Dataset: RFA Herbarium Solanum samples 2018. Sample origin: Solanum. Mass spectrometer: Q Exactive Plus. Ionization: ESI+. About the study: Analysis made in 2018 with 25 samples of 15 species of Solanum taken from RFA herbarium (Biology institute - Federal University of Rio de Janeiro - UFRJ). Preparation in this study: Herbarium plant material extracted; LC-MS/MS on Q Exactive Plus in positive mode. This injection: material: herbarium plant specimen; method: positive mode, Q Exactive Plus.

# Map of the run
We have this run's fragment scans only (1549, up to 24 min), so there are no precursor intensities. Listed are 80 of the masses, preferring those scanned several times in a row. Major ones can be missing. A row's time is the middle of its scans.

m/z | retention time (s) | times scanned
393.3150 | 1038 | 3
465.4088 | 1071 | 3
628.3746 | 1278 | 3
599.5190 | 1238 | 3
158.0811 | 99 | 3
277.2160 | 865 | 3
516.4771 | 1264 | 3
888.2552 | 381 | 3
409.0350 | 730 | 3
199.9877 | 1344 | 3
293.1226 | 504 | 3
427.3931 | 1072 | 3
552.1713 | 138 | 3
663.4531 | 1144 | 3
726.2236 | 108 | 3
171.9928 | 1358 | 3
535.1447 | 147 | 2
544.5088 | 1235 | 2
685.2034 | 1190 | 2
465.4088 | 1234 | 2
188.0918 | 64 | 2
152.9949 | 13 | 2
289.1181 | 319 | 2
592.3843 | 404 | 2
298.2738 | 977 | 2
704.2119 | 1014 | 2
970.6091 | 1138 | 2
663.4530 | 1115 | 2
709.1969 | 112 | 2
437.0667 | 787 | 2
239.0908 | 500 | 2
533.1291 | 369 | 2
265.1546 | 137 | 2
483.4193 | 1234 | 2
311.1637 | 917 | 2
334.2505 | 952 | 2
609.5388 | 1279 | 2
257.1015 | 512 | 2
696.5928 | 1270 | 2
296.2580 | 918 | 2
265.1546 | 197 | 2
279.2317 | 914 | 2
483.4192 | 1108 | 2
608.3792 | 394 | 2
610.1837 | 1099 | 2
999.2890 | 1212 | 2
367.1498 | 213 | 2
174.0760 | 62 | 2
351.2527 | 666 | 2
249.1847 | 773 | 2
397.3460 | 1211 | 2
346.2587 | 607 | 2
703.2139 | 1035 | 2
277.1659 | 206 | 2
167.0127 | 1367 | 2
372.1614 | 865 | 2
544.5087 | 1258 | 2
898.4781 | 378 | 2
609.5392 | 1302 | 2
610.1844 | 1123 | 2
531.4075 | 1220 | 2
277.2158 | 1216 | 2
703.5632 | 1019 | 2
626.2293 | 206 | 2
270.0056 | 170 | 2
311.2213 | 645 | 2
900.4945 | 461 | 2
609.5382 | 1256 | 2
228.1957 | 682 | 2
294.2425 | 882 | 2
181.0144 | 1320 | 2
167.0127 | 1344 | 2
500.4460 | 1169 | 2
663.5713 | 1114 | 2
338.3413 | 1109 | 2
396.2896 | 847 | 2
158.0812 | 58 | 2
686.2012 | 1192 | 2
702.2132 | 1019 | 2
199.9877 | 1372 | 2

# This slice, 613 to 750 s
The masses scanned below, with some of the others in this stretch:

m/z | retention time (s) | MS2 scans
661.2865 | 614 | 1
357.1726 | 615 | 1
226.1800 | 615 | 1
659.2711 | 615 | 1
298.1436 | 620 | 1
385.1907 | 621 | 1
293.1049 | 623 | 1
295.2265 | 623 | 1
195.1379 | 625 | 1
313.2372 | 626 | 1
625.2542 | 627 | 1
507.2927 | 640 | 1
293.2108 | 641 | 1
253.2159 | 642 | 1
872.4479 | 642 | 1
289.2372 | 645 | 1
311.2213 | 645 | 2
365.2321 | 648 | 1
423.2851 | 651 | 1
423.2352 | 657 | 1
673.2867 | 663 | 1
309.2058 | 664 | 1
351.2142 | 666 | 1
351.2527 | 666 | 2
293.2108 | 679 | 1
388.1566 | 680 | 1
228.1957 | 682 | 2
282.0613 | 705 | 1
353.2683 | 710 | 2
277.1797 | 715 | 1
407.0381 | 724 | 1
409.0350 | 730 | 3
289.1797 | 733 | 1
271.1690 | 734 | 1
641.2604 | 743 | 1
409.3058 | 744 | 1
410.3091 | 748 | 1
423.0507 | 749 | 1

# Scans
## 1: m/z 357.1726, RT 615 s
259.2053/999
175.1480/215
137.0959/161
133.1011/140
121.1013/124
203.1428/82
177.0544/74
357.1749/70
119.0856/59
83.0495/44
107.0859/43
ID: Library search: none. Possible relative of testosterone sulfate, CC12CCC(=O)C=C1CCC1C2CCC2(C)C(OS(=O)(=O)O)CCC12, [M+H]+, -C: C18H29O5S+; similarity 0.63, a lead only. Tentative formulas, best first: C18H29O5S+ 0.76. Assuming C18H29O5S+: assigned product ions: 259.2053 C18H27O+, 203.1428 C14H19O+, 177.0544 C10H9O3+, 175.1480 C13H19+, 137.0959 C9H13O+, 133.1011 C10H13+, 121.1013 C9H13+, 119.0856 C9H11+, 107.0859 C8H11+, 83.0495 C5H7O+.

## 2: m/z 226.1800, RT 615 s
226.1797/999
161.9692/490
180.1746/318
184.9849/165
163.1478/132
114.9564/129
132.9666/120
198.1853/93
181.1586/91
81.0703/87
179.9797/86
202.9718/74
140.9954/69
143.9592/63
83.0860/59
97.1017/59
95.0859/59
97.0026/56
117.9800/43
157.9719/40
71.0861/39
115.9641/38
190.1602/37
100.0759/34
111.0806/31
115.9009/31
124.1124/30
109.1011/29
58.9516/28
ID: Tentative composition C13H24NO2+.

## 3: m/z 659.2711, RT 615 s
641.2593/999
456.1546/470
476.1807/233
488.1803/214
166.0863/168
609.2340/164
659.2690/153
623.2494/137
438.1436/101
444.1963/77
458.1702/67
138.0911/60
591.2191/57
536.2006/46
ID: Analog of Cj-PrB (C=CC1=C(C)C(=CC2=NC(=C3c4[nH]c(Cc5[nH]c(C=O)c(C)c5CCO)c(C)c4C(=O)C3C(=O)OC)C(CCC(=O)O)=C2C)NC1=O); mass difference +18.0106, +H2O. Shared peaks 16, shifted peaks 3. That gives C35H39N4O9+. The link is tentative.
Assigned peaks: 138.0911 C8H12NO+; 166.0863 C9H12NO2+; 438.1436 C26H20N3O4+; 456.1546 C26H22N3O5+; 458.1702 C26H24N3O5+; 476.1807 C26H26N3O6+ (C9H13NO3 lost); 488.1803 C27H26N3O6+ (C8H13NO3 lost); 609.2340 C34H33N4O7+; 623.2494 C35H35N4O7+ (2 H2O lost); 641.2593 C35H37N4O8+ (H2O lost); 659.2690 precursor

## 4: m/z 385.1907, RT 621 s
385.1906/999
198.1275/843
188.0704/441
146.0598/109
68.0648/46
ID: Likely formula C25H24N2O2 ([M+H]+, ion C25H25N2O2+).
Chance of each structure for C25H24N2O2 [M+H]+: 2-(dibenzylamino)-3-(1H-indol-3-yl)propanoic acid, O=C(O)C(Cc1c[nH]c2ccccc12)N(Cc1ccccc1)Cc1ccccc1: 0.21; something else: 0.79
Assigned peaks: 146.0598 C9H8NO+; 188.0704 C11H10NO2+ (C14H15N lost); 198.1275 C14H16N+ (C11H9NO2 lost); 385.1906 precursor

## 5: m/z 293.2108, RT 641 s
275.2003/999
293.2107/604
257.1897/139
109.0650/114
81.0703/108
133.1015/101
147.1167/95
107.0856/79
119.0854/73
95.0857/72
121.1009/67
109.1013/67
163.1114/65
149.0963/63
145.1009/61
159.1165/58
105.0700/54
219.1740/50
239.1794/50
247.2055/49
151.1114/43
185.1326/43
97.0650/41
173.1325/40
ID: Ion formula C18H29O3+; adduct and structure open.
Assigned peaks: 81.0703 C6H9+; 95.0857 C7H11+ (C11H18O3 lost); 97.0650 C6H9O+ (C12H20O2 lost); 105.0700 C8H9+ (C10H20O3 lost); 107.0856 C8H11+ (C10H18O3 lost); 109.0650 C7H9O+ (C11H20O2 lost); 109.1013 C8H13+ (C10H16O3 lost); 119.0854 C9H11+ (C9H18O3 lost); 121.1009 C9H13+ (C9H16O3 lost); 133.1015 C10H13+ (C8H16O3 lost); 145.1009 C11H13+ (C7H16O3 lost); 147.1167 C11H15+ (C7H14O3 lost); 149.0963 C10H13O+ (C8H16O2 lost); 151.1114 C10H15O+ (C8H14O2 lost); 159.1165 C12H15+ (C6H14O3 lost); 163.1114 C11H15O+ (C7H14O2 lost); 173.1325 C13H17+ (C5H12O3 lost); 219.1740 C15H23O+ (C3H6O2 lost); 239.1794 C18H23+ (3 H2O lost); 247.2055 C17H27O+ (CH2O2 lost); 257.1897 C18H25O+ (2 H2O lost); 275.2003 C18H27O2+ (H2O lost); 293.2107 precursor

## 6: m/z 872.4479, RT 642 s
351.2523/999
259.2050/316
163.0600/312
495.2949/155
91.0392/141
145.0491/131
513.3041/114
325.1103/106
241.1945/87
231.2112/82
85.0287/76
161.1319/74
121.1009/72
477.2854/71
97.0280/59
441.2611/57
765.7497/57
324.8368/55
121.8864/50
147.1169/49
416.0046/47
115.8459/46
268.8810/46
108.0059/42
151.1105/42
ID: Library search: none. Formula: undetermined. Low-mass fragments fit 163.0600 C6H11O5+, 121.1009 C9H13+, 97.0280 C5H5O2+, 91.0392 C3H7O3+, 85.0287 C4H5O2+.

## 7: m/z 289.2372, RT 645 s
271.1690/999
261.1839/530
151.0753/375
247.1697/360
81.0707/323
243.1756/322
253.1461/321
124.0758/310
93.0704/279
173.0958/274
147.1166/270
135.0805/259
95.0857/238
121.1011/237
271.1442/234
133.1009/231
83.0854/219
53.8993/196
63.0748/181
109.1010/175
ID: Tentative composition C16H33O4+. Another ion of the same compound would help confirm this.

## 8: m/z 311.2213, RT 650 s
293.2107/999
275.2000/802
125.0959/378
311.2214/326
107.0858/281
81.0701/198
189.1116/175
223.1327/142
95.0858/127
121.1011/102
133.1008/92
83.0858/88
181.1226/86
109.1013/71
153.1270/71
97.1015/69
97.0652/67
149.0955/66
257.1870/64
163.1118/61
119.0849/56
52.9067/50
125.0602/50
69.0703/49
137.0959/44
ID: Ion formula C18H31O4+; adduct and structure open. Likely class: Fatty Acyls.
Assigned peaks: 69.0703 C5H9+; 81.0701 C6H9+; 83.0858 C6H11+; 95.0858 C7H11+; 97.0652 C6H9O+; 97.1015 C7H13+; 107.0858 C8H11+; 109.1013 C8H13+; 119.0849 C9H11+ (C9H20O4 lost); 121.1011 C9H13+ (C9H18O4 lost); 125.0602 C7H9O2+ (C11H22O2 lost); 125.0959 C8H13O+ (C10H18O3 lost); 133.1008 C10H13+ (C8H18O4 lost); 137.0959 C9H13O+ (C9H18O3 lost); 149.0955 C10H13O+ (C8H18O3 lost); 153.1270 C10H17O+ (C8H14O3 lost); 163.1118 C11H15O+ (C7H16O3 lost); 181.1226 C11H17O2+ (C7H14O2 lost); 189.1116 C9H17O4+ (C9H14 lost); 223.1327 C13H19O3+ (C5H12O lost); 275.2000 C18H27O2+ (2 H2O lost); 293.2107 C18H29O3+ (H2O lost); 311.2214 precursor

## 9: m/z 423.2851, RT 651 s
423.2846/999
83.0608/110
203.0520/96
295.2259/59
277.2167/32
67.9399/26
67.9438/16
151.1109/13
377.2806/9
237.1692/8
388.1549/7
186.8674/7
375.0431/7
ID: Tentative composition C23H39N2O5+.
Assigned peaks: 83.0608 C4H7N2+; 151.1109 C10H15O+; 237.1692 C11H25O5+ (C12H14N2 lost); 277.2167 C18H29O2+ (C5H10N2O3 lost); 295.2259 C18H31O3+ (C5H8N2O2 lost); 377.2806 C22H37N2O3+ (CH2O2 lost); 423.2846 precursor

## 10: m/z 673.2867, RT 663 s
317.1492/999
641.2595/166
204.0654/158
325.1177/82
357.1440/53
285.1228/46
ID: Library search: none. Tentative formulas, best first: C23H48F2N4O14P+ 0.88; C36H41N4O9+ 0.12. Assuming C23H48F2N4O14P+: peaks explained: 641.2595 C22H44F2N4O13P+, 357.1440 C19H21N2O5+, 317.1492 C17H21N2O4+, 285.1228 C16H17N2O3+, 204.0654 C11H10NO3+. Precursor loses CH4O to 641.2595.

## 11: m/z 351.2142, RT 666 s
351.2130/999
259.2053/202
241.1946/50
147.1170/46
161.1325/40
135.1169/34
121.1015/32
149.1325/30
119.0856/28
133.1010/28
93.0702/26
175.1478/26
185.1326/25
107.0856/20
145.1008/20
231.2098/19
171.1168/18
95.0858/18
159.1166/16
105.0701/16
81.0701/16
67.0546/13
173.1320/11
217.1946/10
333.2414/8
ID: Tentative composition C18H32NaO5+. This spectrum alone may not be enough to confirm it.
Assigned peaks: 67.0546 C5H7+; 81.0701 C6H9+; 93.0702 C7H9+; 95.0858 C7H11+; 105.0701 C8H9+; 107.0856 C8H11+; 119.0856 C9H11+; 121.1015 C9H13+; 133.1010 C10H13+; 135.1169 C10H15+; 145.1008 C11H13+; 147.1170 C11H15+; 149.1325 C11H17+; 159.1166 C12H15+; 161.1325 C12H17+; 171.1168 C13H15+; 173.1320 C13H17+; 175.1478 C13H19+; 185.1326 C14H17+; 217.1946 C16H25+; 231.2098 C17H27+; 259.2053 C18H27O+; 351.2130 precursor

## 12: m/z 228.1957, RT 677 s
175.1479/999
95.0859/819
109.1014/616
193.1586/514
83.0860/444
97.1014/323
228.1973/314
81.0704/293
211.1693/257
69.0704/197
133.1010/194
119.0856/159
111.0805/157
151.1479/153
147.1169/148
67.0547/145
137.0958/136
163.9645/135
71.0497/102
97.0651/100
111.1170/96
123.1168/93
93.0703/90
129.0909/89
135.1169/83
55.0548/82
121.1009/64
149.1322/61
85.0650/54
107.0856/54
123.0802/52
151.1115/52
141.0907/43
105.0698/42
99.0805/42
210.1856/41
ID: Ion formula C13H26NO2+; adduct and structure open. Likely class: Fatty Acyls.
Assigned peaks: 55.0548 C4H7+ (C9H19NO2 lost); 67.0547 C5H7+ (C8H19NO2 lost); 69.0704 C5H9+ (C8H17NO2 lost); 71.0497 C4H7O+ (C9H19NO lost); 81.0704 C6H9+ (C7H17NO2 lost); 83.0860 C6H11+ (C7H15NO2 lost); 85.0650 C5H9O+ (C8H17NO lost); 93.0703 C7H9+; 95.0859 C7H11+ (C6H15NO2 lost); 97.0651 C6H9O+ (C7H17NO lost); 97.1014 C7H13+ (C6H13NO2 lost); 99.0805 C6H11O+ (C7H15NO lost); 105.0698 C8H9+; 107.0856 C8H11+; 109.1014 C8H13+ (C5H13NO2 lost); 111.0805 C7H11O+ (C6H15NO lost); 111.1170 C8H15+ (C5H11NO2 lost); 119.0856 C9H11+; 121.1009 C9H13+; 123.0802 C8H11O+; 123.1168 C9H15+ (C4H11NO2 lost); 129.0909 C7H13O2+ (C6H13N lost); 133.1010 C10H13+; 135.1169 C10H15+; 141.0907 C8H13O2+ (C5H13N lost); 147.1169 C11H15+; 149.1322 C11H17+; 151.1115 C10H15O+; 151.1479 C11H19+ (C2H7NO2 lost); 175.1479 C13H19+ (2 H2O + NH3 lost); 193.1586 C13H21O+ (H2O + NH3 lost); 210.1856 C13H24NO+ (H2O lost); 211.1693 C13H23O2+ (NH3 lost); 228.1973 precursor

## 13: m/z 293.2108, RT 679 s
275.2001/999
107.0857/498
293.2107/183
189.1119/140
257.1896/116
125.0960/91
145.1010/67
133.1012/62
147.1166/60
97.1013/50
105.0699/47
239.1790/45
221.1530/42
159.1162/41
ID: Ion formula C18H29O3+; adduct and structure open.
Assigned peaks: 97.1013 C7H13+ (C11H16O3 lost); 105.0699 C8H9+ (C10H20O3 lost); 107.0857 C8H11+ (C10H18O3 lost); 125.0960 C8H13O+ (C10H16O2 lost); 133.1012 C10H13+ (C8H16O3 lost); 145.1010 C11H13+ (C7H16O3 lost); 147.1166 C11H15+ (C7H14O3 lost); 159.1162 C12H15+ (C6H14O3 lost); 221.1530 C14H21O2+ (C4H8O lost); 239.1790 C18H23+ (3 H2O lost); 257.1896 C18H25O+ (2 H2O lost); 275.2001 C18H27O2+ (H2O lost); 293.2107 precursor

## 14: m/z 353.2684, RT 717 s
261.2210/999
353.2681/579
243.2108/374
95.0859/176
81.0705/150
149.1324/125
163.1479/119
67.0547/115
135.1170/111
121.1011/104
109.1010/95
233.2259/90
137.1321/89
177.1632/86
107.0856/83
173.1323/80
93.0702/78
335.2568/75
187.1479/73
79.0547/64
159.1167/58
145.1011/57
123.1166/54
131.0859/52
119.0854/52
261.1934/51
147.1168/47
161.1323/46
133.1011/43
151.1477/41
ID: Lipid MG 18:3 (C21H36O4, [M+H]+); chains and positions are not fixed.
Assigned peaks: 67.0547 C5H7+; 79.0547 C6H7+; 81.0705 C6H9+; 93.0702 C7H9+; 95.0859 C7H11+; 107.0856 C8H11+; 109.1010 C8H13+; 119.0854 C9H11+; 121.1011 C9H13+; 123.1166 C9H15+; 131.0859 C10H11+; 133.1011 C10H13+; 135.1170 C10H15+; 137.1321 C10H17+; 145.1011 C11H13+; 147.1168 C11H15+; 149.1324 C11H17+; 151.1477 C11H19+; 159.1167 C12H15+; 161.1323 C12H17+ (C9H20O4 lost); 163.1479 C12H19+ (C9H18O4 lost); 173.1323 C13H17+; 177.1632 C13H21+ (C8H16O4 lost); 187.1479 C14H19+; 233.2259 C17H29+ (C4H8O4 lost); 243.2108 C18H27+; 261.2210 C18H29O+ (C3H8O3 lost); 353.2681 precursor

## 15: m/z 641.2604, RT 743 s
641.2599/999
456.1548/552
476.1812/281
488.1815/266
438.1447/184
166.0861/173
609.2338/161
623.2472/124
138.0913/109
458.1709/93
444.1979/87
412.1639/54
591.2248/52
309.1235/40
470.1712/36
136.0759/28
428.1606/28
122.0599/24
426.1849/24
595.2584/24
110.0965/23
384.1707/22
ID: Level 2: Cj-PrB | C35H36N4O8 | [M+H]+ | C=CC1=C(C)C(=CC2=NC(=C3c4[nH]c(Cc5[nH]c(C=O)c(C)c5CCO)c(C)c4C(=O)C3C(=O)OC)C(CCC(=O)O)=C2C)NC1=O.
Assigned peaks: 110.0965 C7H12N+; 122.0599 C7H8NO+; 136.0759 C8H10NO+ from *C=C1NC(=O)C(C=C)=C1C; 138.0913 C8H12NO+; 166.0861 C9H12NO2+ from *Cc1[nH]c(C=O)c(C)c1CCO; 309.1235 C18H17N2O3+; 384.1707 C24H22N3O2+; 426.1849 C31H24NO+; 428.1606 C25H22N3O4+; 438.1447 C26H20N3O4+; 456.1548 C26H22N3O5+ (C9H15NO3 lost); 458.1709 C26H24N3O5+ (C9H13NO3 lost); 470.1712 C27H24N3O5+ (C8H13NO3 lost); 476.1812 C26H26N3O6+ (C9H11NO2 lost); 488.1815 C27H26N3O6+ (C8H11NO2 lost); 591.2248 C34H31N4O6+; 609.2338 C34H33N4O7+ (CH4O lost); 641.2599 precursor

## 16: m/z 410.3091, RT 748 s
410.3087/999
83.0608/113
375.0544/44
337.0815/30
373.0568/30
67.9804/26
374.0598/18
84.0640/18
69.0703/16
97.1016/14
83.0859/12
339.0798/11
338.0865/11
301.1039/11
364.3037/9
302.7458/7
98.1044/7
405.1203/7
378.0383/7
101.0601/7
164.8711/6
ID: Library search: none. Formula: undetermined. Low-mass fragments fit 101.0601 C5H9O2+, 97.1016 C7H13+, 83.0859 C6H11+, 83.0608 C4H7N2+, 69.0703 C5H9+.

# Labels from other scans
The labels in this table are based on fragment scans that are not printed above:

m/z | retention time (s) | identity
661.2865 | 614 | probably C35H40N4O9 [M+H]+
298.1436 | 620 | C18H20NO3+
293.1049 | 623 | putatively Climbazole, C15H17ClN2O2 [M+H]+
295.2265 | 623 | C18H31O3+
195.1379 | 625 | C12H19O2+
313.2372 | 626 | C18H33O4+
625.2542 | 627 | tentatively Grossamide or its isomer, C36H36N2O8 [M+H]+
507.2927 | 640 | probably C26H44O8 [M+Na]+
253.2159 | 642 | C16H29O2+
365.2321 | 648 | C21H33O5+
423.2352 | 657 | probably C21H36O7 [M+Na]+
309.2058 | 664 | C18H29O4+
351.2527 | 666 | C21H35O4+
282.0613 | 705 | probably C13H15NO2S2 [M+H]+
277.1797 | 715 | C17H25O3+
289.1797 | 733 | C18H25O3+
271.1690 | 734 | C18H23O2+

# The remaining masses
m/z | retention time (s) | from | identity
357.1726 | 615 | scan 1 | unlabelled
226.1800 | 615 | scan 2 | tentatively C13H24NO2+
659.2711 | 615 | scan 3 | C35H39N4O9+
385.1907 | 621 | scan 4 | probably C25H24N2O2 [M+H]+
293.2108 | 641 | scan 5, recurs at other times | C18H29O3+ (perhaps background, or a peak's tail)
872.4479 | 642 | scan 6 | unlabelled
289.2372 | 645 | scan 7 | tentatively C16H33O4+
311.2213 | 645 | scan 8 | C18H31O4+
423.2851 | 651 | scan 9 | tentatively C23H39N2O5+
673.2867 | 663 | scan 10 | unlabelled
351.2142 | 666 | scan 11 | tentatively C18H32NaO5+
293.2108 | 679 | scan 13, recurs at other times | C18H29O3+ (perhaps background, or a peak's tail)
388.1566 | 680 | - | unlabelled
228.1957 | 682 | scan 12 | C13H26NO2+
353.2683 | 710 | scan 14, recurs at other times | MG 18:3, C21H36O4 [M+H]+ (perhaps background, or a peak's tail)
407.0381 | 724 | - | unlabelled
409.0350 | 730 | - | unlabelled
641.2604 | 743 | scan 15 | putatively Cj-PrB, C35H36N4O8 [M+H]+
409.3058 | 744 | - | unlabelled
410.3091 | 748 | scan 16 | unlabelled
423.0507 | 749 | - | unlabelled